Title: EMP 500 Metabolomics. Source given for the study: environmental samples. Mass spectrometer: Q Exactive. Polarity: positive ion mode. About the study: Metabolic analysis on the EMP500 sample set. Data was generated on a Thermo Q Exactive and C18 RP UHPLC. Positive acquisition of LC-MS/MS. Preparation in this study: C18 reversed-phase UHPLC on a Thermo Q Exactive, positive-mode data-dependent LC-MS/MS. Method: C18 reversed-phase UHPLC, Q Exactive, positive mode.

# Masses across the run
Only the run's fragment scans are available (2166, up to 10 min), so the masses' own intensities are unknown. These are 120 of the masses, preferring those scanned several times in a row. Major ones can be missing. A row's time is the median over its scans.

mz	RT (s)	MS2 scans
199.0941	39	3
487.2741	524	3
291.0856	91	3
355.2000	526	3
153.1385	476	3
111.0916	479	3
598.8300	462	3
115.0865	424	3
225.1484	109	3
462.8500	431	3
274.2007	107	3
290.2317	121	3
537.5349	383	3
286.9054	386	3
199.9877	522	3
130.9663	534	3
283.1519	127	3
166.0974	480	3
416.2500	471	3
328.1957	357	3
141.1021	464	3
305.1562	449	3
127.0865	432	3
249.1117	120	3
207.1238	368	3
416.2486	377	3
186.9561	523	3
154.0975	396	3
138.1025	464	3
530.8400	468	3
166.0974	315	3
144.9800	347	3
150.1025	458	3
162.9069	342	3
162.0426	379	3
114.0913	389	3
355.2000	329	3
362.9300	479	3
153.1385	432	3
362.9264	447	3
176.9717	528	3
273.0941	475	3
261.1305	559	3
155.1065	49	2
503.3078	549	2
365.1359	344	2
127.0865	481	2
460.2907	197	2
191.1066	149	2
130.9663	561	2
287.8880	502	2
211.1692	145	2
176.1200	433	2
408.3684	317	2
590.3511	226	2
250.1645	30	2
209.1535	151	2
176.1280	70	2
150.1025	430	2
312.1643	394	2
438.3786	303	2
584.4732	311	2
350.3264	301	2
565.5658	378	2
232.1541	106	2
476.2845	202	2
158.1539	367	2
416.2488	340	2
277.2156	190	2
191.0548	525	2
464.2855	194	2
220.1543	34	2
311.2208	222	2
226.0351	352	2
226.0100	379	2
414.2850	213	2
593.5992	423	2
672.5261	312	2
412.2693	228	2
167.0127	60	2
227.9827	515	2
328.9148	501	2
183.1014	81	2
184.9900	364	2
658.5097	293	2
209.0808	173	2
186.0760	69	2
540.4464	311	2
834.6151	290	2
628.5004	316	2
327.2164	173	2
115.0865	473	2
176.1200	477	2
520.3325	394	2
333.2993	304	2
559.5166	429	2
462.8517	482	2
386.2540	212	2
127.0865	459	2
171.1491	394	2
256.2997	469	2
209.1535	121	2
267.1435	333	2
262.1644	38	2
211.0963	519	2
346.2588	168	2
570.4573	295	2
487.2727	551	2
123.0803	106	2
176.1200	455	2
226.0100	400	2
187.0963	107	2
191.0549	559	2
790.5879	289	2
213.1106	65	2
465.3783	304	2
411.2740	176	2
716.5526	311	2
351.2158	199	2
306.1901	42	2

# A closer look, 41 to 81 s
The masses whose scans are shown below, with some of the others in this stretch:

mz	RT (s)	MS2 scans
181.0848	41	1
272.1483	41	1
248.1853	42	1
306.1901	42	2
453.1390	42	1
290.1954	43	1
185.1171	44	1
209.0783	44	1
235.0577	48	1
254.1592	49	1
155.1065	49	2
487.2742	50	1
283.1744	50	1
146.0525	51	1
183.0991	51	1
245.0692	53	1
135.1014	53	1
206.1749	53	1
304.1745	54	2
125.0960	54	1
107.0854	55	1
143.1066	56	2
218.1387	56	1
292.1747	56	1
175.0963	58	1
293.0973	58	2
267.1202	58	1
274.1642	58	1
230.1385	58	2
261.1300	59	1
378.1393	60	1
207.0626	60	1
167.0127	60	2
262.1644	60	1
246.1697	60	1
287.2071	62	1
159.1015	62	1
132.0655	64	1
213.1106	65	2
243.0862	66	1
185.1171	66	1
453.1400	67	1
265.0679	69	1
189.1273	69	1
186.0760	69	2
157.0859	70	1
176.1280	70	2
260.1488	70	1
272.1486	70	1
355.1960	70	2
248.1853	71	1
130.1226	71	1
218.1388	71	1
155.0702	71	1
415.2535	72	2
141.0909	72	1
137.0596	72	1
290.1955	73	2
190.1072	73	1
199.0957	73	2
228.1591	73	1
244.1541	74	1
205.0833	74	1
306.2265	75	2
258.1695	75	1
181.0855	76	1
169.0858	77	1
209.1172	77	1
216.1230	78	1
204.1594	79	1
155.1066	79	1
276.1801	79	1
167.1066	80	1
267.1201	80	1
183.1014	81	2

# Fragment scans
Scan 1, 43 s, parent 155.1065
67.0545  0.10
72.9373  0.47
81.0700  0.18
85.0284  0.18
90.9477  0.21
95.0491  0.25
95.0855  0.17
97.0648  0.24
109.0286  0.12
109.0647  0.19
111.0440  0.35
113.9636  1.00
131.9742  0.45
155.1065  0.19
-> Ion C9H15O2+, likely [M+H]+ of C9H14O2; structure open. Much of the strong signal is not assigned to this ion.

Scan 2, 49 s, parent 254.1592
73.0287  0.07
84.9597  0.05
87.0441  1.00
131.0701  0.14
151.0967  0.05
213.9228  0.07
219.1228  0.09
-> Ion C10H24NO6+, likely [M+NH4]+ of C10H20O6; structure open.
Peak formulas, by exact mass:
219.1228 C10H19O5+
151.0967 C6H15O4+
131.0701 C6H11O3+
87.0441 C4H7O2+
73.0287 C3H5O2+
Chance of each structure for C10H20O6 [M+NH4]+:
O=CCOCCOCCOCCOCCO, p=0.07
2-[2-[2-(2-hydroxyethoxy)ethoxy]ethoxy]ethyl acetate, CC(=O)OCCOCCOCCOCCO (in silico), p=0.03
not listed, p=0.90

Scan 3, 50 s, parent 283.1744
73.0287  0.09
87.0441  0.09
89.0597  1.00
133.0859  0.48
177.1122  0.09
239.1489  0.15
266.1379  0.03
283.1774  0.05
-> [M+H]+, C12H26O7, OCCOCCOCCOCCOCCOCCO, Hexaethylene glycol [level 2]. Belongs to Organooxygen compounds.
Peak formulas, by exact mass:
283.1774 C12H27O7+ (precursor)
239.1489 C10H23O6+
177.1122 C8H17O4+
133.0859 C6H13O3+
89.0597 C4H9O2+
87.0441 C4H7O2+

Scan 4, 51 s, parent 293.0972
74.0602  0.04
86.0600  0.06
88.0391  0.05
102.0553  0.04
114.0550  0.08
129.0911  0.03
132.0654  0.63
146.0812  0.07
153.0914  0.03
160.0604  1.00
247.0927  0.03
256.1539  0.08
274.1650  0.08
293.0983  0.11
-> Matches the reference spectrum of EDTA. Formula C10H16N2O8, ion [M+H]+, structure O=C(O)CN(CCN(CC(=O)O)CC(=O)O)CC(=O)O.
Peak formulas, by exact mass:
293.0983 C10H17N2O8+ (precursor)
247.0927 C9H15N2O6+
160.0604 C6H10NO4+
132.0654 C5H10NO3+
114.0550 C5H8NO2+
102.0553 C4H8NO2+
88.0391 C3H6NO2+
86.0600 C4H8NO+
74.0602 C3H8NO+

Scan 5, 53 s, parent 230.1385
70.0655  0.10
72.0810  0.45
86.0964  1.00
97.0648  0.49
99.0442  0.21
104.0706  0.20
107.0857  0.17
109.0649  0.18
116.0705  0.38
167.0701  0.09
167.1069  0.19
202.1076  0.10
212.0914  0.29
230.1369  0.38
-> Ion C11H20NO4+, likely [M+H]+ of C11H19NO4; structure open.
Peak formulas, by exact mass:
230.1369 C11H20NO4+ (precursor)
202.1076 C9H16NO4+
167.1069 C10H15O2+
167.0701 C9H11O3+
116.0705 C5H10NO2+
109.0649 C7H9O+
107.0857 C8H11+
104.0706 C4H10NO2+
99.0442 C5H7O2+
97.0648 C6H9O+
86.0964 C5H12N+
72.0810 C4H10N+
70.0655 C4H8N+

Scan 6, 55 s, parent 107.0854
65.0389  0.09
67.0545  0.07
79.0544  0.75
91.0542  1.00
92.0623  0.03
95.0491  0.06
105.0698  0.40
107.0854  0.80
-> The ion is C8H11+.
Peak formulas, by exact mass:
107.0854 C8H11+ (precursor)
91.0542 C7H7+
79.0544 C6H7+
67.0545 C5H7+
65.0389 C5H5+

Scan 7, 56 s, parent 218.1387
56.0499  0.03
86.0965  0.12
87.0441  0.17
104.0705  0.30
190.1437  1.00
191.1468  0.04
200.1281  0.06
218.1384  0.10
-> The ion is C10H20NO4+. Class: Carboxylic acids and derivatives.
Peak formulas, by exact mass:
218.1384 C10H20NO4+ (precursor)
200.1281 C10H18NO3+
190.1437 C9H20NO3+
104.0705 C4H10NO2+
87.0441 C4H7O2+
86.0965 C5H12N+

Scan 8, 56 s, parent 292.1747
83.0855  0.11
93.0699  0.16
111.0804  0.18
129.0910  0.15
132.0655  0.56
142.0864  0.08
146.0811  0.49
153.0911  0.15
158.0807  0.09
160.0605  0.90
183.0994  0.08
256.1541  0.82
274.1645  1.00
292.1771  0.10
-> Ion C13H26NO6+, likely [M+H]+ of C13H25NO6; structure open.
Peak formulas, by exact mass:
292.1771 C13H26NO6+ (precursor)
274.1645 C13H24NO5+
256.1541 C13H22NO4+
160.0605 C6H10NO4+
158.0807 C7H12NO3+
153.0911 C9H13O2+
146.0811 C6H12NO3+
142.0864 C7H12NO2+
132.0655 C5H10NO3+
129.0910 C7H13O2+
111.0804 C7H11O+
93.0699 C7H9+
83.0855 C6H11+

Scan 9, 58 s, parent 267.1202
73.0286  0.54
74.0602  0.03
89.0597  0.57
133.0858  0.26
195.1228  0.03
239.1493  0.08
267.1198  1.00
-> The ion is C12H20NaO5+. Another ion of the same compound would help confirm this.
Peak formulas, by exact mass:
267.1198 C12H20NaO5+ (precursor)
195.1228 C8H19O5+
133.0858 C6H13O3+
89.0597 C4H9O2+
73.0286 C3H5O2+

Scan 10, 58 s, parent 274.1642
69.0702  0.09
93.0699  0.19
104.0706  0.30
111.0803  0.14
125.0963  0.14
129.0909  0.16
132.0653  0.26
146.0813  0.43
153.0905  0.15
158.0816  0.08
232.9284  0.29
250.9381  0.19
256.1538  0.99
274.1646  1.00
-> Comes out with scan 8, and the two masses fit one molecule, C13H25NO6, as [M+H]+ there and [M+H-H2O]+ here. The ion is then C13H24NO5+.
Peak formulas, by exact mass:
274.1646 C13H24NO5+ (precursor)
256.1538 C13H22NO4+
158.0816 C7H12NO3+
153.0905 C9H13O2+
146.0813 C6H12NO3+
132.0653 C5H10NO3+
129.0909 C7H13O2+
125.0963 C8H13O+
111.0803 C7H11O+
104.0706 C4H10NO2+
93.0699 C7H9+
69.0702 C5H9+

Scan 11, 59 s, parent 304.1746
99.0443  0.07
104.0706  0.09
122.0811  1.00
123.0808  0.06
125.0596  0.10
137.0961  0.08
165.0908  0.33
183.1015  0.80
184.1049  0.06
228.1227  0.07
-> Ion C14H26NO6+, likely [M+H]+ of C14H25NO6; structure open.
Peak formulas, by exact mass:
228.1227 C11H18NO4+
183.1015 C10H15O3+
165.0908 C10H13O2+
137.0961 C9H13O+
125.0596 C7H9O2+
123.0808 C8H11O+
122.0811 C4H12NO3+
104.0706 C4H10NO2+
99.0443 C5H7O2+

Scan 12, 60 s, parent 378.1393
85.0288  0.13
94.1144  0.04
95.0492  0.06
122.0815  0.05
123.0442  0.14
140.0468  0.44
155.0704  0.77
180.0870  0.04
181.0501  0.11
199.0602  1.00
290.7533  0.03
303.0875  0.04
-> [M+NH4]+ of C15H20O10: Glucosyringic acid, COc1cc(C(=O)O)cc(OC)c1OC1OC(CO)C(O)C(O)C1O, or an isomer much like it. Class: Tannins.
Peak formulas, by exact mass:
199.0602 C9H11O5+
181.0501 C9H9O4+
155.0704 C8H11O3+
140.0468 C7H8O3+•
123.0442 C7H7O2+
95.0492 C6H7O+
85.0288 C4H5O2+
Chance of each structure for C15H20O10 [M+NH4]+:
Glucosyringic acid, COc1cc(C(=O)O)cc(OC)c1OC1OC(CO)C(O)C(O)C1O, p=0.40
Benzoic acid + 1O, 2MeO, O-Hex, COc1cc(C(=O)OC2OC(CO)C(O)C(O)C2O)cc(OC)c1O, p=0.12
not listed, p=0.48

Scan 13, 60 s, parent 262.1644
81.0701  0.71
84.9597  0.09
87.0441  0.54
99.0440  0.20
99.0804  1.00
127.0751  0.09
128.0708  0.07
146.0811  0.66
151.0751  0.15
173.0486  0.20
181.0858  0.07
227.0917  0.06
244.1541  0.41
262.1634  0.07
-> The ion is C12H24NO5+.
Peak formulas, by exact mass:
262.1634 C12H24NO5+ (precursor)
244.1541 C12H22NO4+
181.0858 C10H13O3+
151.0751 C9H11O2+
146.0811 C6H12NO3+
128.0708 C6H10NO2+
127.0751 C7H11O2+
99.0804 C6H11O+
99.0440 C5H7O2+
87.0441 C4H7O2+
81.0701 C6H9+

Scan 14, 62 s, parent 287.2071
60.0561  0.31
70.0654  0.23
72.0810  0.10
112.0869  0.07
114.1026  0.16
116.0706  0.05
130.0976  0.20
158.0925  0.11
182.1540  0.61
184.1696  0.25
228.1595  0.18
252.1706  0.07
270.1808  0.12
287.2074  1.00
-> Ion C13H27N4O3+, likely [M+H]+ of C13H26N4O3; structure open.
Peak formulas, by exact mass:
287.2074 C13H27N4O3+ (precursor)
270.1808 C13H24N3O3+
252.1706 C13H22N3O2+
228.1595 C12H22NO3+
184.1696 C11H22NO+
182.1540 C11H20NO+
158.0925 C6H12N3O2+
130.0976 C5H12N3O+
116.0706 C5H10NO2+
114.1026 C5H12N3+
112.0869 C5H10N3+
72.0810 C4H10N+
70.0654 C4H8N+

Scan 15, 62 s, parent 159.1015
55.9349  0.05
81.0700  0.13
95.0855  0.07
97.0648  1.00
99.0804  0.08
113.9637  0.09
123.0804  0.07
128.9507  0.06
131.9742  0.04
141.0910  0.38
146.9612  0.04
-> Ion C8H15O3+, likely [M+H]+ of C8H14O3; structure open.
Peak formulas, by exact mass:
141.0910 C8H13O2+
123.0804 C8H11O+
99.0804 C6H11O+
97.0648 C6H9O+
95.0855 C7H11+
81.0700 C6H9+

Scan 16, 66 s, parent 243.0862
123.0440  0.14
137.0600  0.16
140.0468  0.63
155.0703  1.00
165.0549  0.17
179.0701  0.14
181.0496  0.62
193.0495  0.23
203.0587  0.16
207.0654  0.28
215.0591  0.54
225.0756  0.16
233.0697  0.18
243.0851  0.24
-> Ion C11H15O6+, likely [M+H]+ of C11H14O6; structure open. Class: Organooxygen compounds.
Peak formulas, by exact mass:
243.0851 C11H15O6+ (precursor)
225.0756 C11H13O5+
207.0654 C11H11O4+
193.0495 C10H9O4+
181.0496 C9H9O4+
179.0701 C10H11O3+
165.0549 C9H9O3+
155.0703 C8H11O3+
140.0468 C7H8O3+•
137.0600 C8H9O2+
123.0440 C7H7O2+
Chance of each structure for C11H14O6 [M+H]+:
2,3-dihydroxy-1-(4-hydroxy-3,5-dimethoxyphenyl)propan-1-one, COc1cc(C(=O)C(O)CO)cc(OC)c1O, p=0.48
methyl 2-hydroxy-2-(4-hydroxy-3,5-dimethoxyphenyl)acetate, COC(=O)C(O)c1cc(OC)c(O)c(OC)c1, p=0.04
not listed, p=0.48

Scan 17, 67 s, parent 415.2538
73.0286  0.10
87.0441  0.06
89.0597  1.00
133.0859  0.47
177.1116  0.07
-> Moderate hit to Nonaethylene glycol, C(COCCOCCOCCOCCOCCO)OCCOCCOCCO; C18H38O10 as [M+H]+. The formula is firmer than the structure.
Peak formulas, by exact mass:
177.1116 C8H17O4+
133.0859 C6H13O3+
89.0597 C4H9O2+
87.0441 C4H7O2+

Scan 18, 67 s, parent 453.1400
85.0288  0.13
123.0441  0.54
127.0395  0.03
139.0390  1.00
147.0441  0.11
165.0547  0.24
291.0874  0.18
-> Ion C21H25O11+, likely [M+H]+ of C21H24O11; structure open. Class: Flavonoids.
Peak formulas, by exact mass:
291.0874 C15H15O6+
165.0547 C9H9O3+
147.0441 C9H7O2+
139.0390 C7H7O3+
123.0441 C7H7O2+
85.0288 C4H5O2+
Chance of each structure for C21H24O11 [M+H]+:
Catechin 7-O-glucopyranoside, OCC1OC(Oc2cc(O)c3c(c2)OC(c2ccc(O)c(O)c2)C(O)C3)C(O)C(O)C1O, p=0.50
Catechin-5-O-glucoside, OCC1OC(Oc2cc(O)cc3c2CC(O)C(c2ccc(O)c(O)c2)O3)C(O)C(O)C1O, p=0.17
Catechin 4'-O-glucopyranoside, OCC1OC(Oc2ccc(C3Oc4cc(O)cc(O)c4CC3O)cc2O)C(O)C(O)C1O, p=0.07
Catechin 3'-glucoside, OCC1OC(Oc2cc(C3Oc4cc(O)cc(O)c4CC3O)ccc2O)C(O)C(O)C1O, p=0.05
not listed, p=0.21

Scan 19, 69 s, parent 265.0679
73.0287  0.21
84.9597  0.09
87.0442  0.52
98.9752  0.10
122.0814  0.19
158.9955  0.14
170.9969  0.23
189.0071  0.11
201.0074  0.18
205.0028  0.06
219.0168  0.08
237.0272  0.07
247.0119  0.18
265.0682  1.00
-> Appears at about the same time as scan 16, and the two masses fit one molecule, C11H14O6, as [M+H]+ there and [M+Na]+ here. The ion is then C11H14NaO6+.

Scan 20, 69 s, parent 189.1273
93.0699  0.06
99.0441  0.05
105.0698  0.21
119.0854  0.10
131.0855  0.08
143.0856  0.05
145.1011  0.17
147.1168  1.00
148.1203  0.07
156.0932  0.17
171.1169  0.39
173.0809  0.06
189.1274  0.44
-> The ion is C13H17O+.
Peak formulas, by exact mass:
189.1274 C13H17O+ (precursor)
171.1169 C13H15+
156.0932 C12H12+•
147.1168 C11H15+
145.1011 C11H13+
143.0856 C11H11+
131.0855 C10H11+
119.0854 C9H11+
105.0698 C8H9+
93.0699 C7H9+

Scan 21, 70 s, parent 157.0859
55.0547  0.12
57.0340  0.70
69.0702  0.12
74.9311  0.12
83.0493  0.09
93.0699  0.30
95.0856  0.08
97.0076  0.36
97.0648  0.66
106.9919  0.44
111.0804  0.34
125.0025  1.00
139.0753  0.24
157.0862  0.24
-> Tentative composition C8H13O3+.
Peak formulas, by exact mass:
157.0862 C8H13O3+ (precursor)
139.0753 C8H11O2+
111.0804 C7H11O+
97.0648 C6H9O+
95.0856 C7H11+
93.0699 C7H9+
83.0493 C5H7O+
69.0702 C5H9+
57.0340 C3H5O+
55.0547 C4H7+

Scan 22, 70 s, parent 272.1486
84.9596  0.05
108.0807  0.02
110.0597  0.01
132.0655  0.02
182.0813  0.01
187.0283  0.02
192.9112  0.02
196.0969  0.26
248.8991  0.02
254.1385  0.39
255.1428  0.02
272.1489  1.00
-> Tentative composition C13H22NO5+. This scan alone may not settle the call.
Peak formulas, by exact mass:
272.1489 C13H22NO5+ (precursor)
254.1385 C13H20NO4+
196.0969 C10H14NO3+
108.0807 C7H10N+

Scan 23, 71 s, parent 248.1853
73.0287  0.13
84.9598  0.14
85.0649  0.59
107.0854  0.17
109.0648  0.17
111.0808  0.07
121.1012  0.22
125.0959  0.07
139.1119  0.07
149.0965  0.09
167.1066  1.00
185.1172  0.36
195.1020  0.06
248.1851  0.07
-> Ion C12H26NO4+, likely [M+NH4]+ of C12H22O4; structure open.
Peak formulas, by exact mass:
248.1851 C12H26NO4+ (precursor)
185.1172 C10H17O3+
167.1066 C10H15O2+
149.0965 C10H13O+
139.1119 C9H15O+
125.0959 C8H13O+
121.1012 C9H13+
111.0808 C7H11O+
109.0648 C7H9O+
107.0854 C8H11+
85.0649 C5H9O+
73.0287 C3H5O2+

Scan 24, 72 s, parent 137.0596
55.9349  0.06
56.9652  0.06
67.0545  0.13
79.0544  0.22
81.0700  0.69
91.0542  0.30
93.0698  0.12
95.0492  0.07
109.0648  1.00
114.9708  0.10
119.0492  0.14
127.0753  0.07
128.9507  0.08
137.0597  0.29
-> The ion is C8H9O2+.
Peak formulas, by exact mass:
137.0597 C8H9O2+ (precursor)
119.0492 C8H7O+
109.0648 C7H9O+
95.0492 C6H7O+
93.0698 C7H9+
91.0542 C7H7+
81.0700 C6H9+
79.0544 C6H7+
67.0545 C5H7+

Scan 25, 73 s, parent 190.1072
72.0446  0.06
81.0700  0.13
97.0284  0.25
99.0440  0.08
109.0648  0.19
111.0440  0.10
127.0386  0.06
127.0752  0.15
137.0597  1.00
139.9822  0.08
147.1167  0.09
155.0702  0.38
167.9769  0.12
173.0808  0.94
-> The ion is C8H16NO4+.
Peak formulas, by exact mass:
173.0808 C8H13O4+
155.0702 C8H11O3+
137.0597 C8H9O2+
127.0752 C7H11O2+
127.0386 C6H7O3+
111.0440 C6H7O2+
109.0648 C7H9O+
99.0440 C5H7O2+
97.0284 C5H5O2+
81.0700 C6H9+

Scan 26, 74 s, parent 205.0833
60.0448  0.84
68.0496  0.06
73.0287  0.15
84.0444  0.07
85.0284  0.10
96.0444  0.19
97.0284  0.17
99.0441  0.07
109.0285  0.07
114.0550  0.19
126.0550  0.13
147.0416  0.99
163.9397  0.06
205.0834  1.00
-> Tentative composition C10H14NaO3+.

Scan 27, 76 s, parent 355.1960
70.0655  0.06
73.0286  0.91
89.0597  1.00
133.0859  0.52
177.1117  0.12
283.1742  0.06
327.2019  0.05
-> Ion C15H31O9+, likely [M+H]+ of C15H30O9; structure open. Class: Carboxylic acids and derivatives.
Peak formulas, by exact mass:
327.2019 C14H31O8+
283.1742 C12H27O7+
177.1117 C8H17O4+
133.0859 C6H13O3+
89.0597 C4H9O2+
73.0286 C3H5O2+
Chance of each structure for C15H30O9 [M+H]+:
O=COCCOCCOCCOCCOCCOCCOCCO (in silico), p=0.22
not listed, p=0.78

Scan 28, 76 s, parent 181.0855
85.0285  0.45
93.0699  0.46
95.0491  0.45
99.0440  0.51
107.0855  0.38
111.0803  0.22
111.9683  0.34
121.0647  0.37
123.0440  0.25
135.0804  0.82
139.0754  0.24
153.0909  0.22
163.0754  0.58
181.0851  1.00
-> Formula only (level 4): ion C10H13O3+; adduct uncertain.
Peak formulas, by exact mass:
181.0851 C10H13O3+ (precursor)
163.0754 C10H11O2+
153.0909 C9H13O2+
139.0754 C8H11O2+
135.0804 C9H11O+
123.0440 C7H7O2+
121.0647 C8H9O+
111.0803 C7H11O+
107.0855 C8H11+
99.0440 C5H7O2+
95.0491 C6H7O+
93.0699 C7H9+
85.0285 C4H5O2+

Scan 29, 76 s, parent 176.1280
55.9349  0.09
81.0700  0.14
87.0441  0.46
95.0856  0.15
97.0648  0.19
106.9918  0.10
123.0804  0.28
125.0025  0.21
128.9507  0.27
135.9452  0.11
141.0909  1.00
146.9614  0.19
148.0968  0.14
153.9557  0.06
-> Ion C8H18NO3+, likely [M+NH4]+ of C8H14O3; structure open.
Peak formulas, by exact mass:
141.0909 C8H13O2+
123.0804 C8H11O+
97.0648 C6H9O+
95.0856 C7H11+
87.0441 C4H7O2+
81.0700 C6H9+

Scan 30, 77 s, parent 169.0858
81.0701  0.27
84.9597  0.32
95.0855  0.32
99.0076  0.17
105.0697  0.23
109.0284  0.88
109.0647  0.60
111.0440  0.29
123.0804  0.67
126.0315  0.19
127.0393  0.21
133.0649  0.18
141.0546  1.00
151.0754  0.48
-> The ion is C9H13O3+.
Peak formulas, by exact mass:
151.0754 C9H11O2+
141.0546 C7H9O3+
133.0649 C9H9O+
127.0393 C6H7O3+
126.0315 C6H6O3+•
123.0804 C8H11O+
111.0440 C6H7O2+
109.0647 C7H9O+
109.0284 C6H5O2+
105.0697 C8H9+
99.0076 C4H3O3+
95.0855 C7H11+
81.0701 C6H9+

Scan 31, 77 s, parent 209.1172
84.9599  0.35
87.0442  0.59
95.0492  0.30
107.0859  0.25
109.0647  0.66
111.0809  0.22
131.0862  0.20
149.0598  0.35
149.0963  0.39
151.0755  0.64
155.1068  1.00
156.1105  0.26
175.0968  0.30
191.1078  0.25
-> The ion is C12H17O3+.
Peak formulas, by exact mass:
155.1068 C9H15O2+
151.0755 C9H11O2+
149.0963 C10H13O+
149.0598 C9H9O2+
131.0862 C10H11+
111.0809 C7H11O+
109.0647 C7H9O+
107.0859 C8H11+
95.0492 C6H7O+
87.0442 C4H7O2+

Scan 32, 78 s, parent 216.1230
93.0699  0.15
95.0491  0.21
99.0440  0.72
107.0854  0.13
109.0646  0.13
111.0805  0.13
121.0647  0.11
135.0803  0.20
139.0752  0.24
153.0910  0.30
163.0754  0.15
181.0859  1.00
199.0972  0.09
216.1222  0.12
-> The ion is C10H18NO4+.
Peak formulas, by exact mass:
216.1222 C10H18NO4+ (precursor)
199.0972 C10H15O4+
181.0859 C10H13O3+
163.0754 C10H11O2+
153.0910 C9H13O2+
139.0752 C8H11O2+
135.0803 C9H11O+
121.0647 C8H9O+
111.0805 C7H11O+
109.0646 C7H9O+
107.0854 C8H11+
99.0440 C5H7O2+
95.0491 C6H7O+
93.0699 C7H9+

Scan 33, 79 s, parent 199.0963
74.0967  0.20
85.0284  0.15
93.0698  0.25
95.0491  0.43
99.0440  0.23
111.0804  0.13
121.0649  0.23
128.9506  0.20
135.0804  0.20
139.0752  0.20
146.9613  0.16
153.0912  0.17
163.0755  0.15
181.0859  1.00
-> Ion C10H15O4+, likely [M+H]+ of C10H14O4; structure open.
Peak formulas, by exact mass:
181.0859 C10H13O3+
163.0755 C10H11O2+
153.0912 C9H13O2+
139.0752 C8H11O2+
135.0804 C9H11O+
121.0649 C8H9O+
111.0804 C7H11O+
99.0440 C5H7O2+
95.0491 C6H7O+
93.0698 C7H9+
85.0284 C4H5O2+

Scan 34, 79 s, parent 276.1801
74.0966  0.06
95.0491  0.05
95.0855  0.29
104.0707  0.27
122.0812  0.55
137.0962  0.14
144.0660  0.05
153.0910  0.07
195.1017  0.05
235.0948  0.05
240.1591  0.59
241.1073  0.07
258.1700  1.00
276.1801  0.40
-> Ion C13H26NO5+, likely [M+H]+ of C13H25NO5; structure open.
Peak formulas, by exact mass:
276.1801 C13H26NO5+ (precursor)
258.1700 C13H24NO4+
240.1591 C13H22NO3+
195.1017 C11H15O3+
144.0660 C6H10NO3+
137.0962 C9H13O+
122.0812 C4H12NO3+
104.0707 C4H10NO2+
95.0855 C7H11+
95.0491 C6H7O+
74.0966 C4H12N+

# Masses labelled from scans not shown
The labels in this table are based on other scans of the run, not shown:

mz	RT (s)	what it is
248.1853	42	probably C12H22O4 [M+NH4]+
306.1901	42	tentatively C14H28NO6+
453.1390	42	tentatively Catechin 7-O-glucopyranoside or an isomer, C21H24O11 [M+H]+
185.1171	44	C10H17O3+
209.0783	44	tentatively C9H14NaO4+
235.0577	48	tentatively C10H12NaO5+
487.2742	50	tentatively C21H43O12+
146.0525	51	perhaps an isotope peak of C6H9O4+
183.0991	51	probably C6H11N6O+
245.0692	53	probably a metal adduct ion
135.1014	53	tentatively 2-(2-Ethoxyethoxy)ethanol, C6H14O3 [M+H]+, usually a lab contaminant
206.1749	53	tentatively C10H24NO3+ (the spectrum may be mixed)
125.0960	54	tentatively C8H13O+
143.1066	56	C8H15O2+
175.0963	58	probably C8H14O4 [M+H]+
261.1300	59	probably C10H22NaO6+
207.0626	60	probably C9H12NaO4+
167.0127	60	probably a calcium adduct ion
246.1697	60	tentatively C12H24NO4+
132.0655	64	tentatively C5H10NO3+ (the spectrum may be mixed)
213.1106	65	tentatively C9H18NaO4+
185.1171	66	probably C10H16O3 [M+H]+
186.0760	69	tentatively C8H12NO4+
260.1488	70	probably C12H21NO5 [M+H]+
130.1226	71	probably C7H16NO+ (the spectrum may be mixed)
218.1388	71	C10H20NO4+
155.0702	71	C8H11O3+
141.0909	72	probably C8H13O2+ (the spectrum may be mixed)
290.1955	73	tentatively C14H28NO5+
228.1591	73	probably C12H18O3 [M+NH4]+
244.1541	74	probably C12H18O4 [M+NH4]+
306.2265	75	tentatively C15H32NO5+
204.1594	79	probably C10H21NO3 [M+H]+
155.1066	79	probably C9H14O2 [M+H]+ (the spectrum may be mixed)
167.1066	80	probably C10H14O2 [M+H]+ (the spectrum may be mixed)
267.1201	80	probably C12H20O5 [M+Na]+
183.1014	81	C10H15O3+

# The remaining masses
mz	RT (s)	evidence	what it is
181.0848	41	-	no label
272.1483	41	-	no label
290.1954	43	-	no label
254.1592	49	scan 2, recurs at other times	probably C10H20O6 [M+NH4]+ (perhaps background, or a peak's tail)
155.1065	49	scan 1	probably C9H14O2 [M+H]+ (the spectrum may be mixed)
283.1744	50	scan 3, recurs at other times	putatively Hexaethylene glycol, C12H26O7 [M+H]+, usually a lab contaminant (perhaps background, or a peak's tail)
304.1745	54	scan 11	probably C14H25NO6 [M+H]+
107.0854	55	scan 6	C8H11+
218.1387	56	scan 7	C10H20NO4+
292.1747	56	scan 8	probably C13H25NO6 [M+H]+
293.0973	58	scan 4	putatively EDTA, C10H16N2O8 [M+H]+, usually a lab contaminant
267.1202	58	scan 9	probably C12H20NaO5+
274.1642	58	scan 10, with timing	probably [M+H-H2O]+ of the molecule that gives 292.1747 (C13H25NO6)
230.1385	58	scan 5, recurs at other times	probably C11H19NO4 [M+H]+ (perhaps background, or a peak's tail)
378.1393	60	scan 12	Glucosyringic acid or an isomer, C15H20O10 [M+NH4]+
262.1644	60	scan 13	C12H24NO5+
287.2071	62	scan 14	probably C13H26N4O3 [M+H]+
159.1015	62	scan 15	probably C8H14O3 [M+H]+
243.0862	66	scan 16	probably C11H14O6 [M+H]+
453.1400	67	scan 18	probably C21H24O11 [M+H]+
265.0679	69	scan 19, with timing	probably [M+Na]+ of the molecule that gives 243.0862 (C11H14O6)
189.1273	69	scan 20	C13H17O+
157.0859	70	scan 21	tentatively C8H13O3+
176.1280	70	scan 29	probably C8H14O3 [M+NH4]+
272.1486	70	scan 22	tentatively C13H22NO5+
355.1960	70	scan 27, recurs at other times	probably C15H30O9 [M+H]+ (perhaps background, or a peak's tail)
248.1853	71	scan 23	probably C12H22O4 [M+NH4]+
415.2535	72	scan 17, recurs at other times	tentatively Nonaethylene glycol or an isomer, C18H38O10 [M+H]+, usually a lab contaminant (perhaps background, or a peak's tail)
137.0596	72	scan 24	C8H9O2+
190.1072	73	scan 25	C8H16NO4+
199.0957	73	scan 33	probably C10H14O4 [M+H]+
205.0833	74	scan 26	tentatively C10H14NaO3+
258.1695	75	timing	probably [M+H-H2O]+ of the molecule that gives 276.1801 (C13H25NO5)
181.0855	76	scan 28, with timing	probably [M+H-H2O]+ of the molecule that gives 199.0957 (C10H14O4)
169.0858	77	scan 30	C9H13O3+
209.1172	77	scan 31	C12H17O3+
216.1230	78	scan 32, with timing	probably [M+NH4]+ of the molecule that gives 199.0957 (C10H14O4)
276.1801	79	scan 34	probably C13H25NO5 [M+H]+

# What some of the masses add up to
- At 56 s, 2 masses probably come from one molecule, C13H25NO6: 292.1747 [M+H]+ and 274.1642 [M+H-H2O]+.
- At 66 s, 2 masses probably come from one molecule, C11H14O6: 243.0862 [M+H]+ and 265.0679 [M+Na]+.
- At 73 s, 3 masses probably come from one molecule, C10H14O4: 199.0957 [M+H]+, 216.1230 [M+NH4]+ and 181.0855 [M+H-H2O]+.
- At 79 s, 2 masses probably come from one molecule, C13H25NO5: 276.1801 [M+H]+ and 258.1695 [M+H-H2O]+.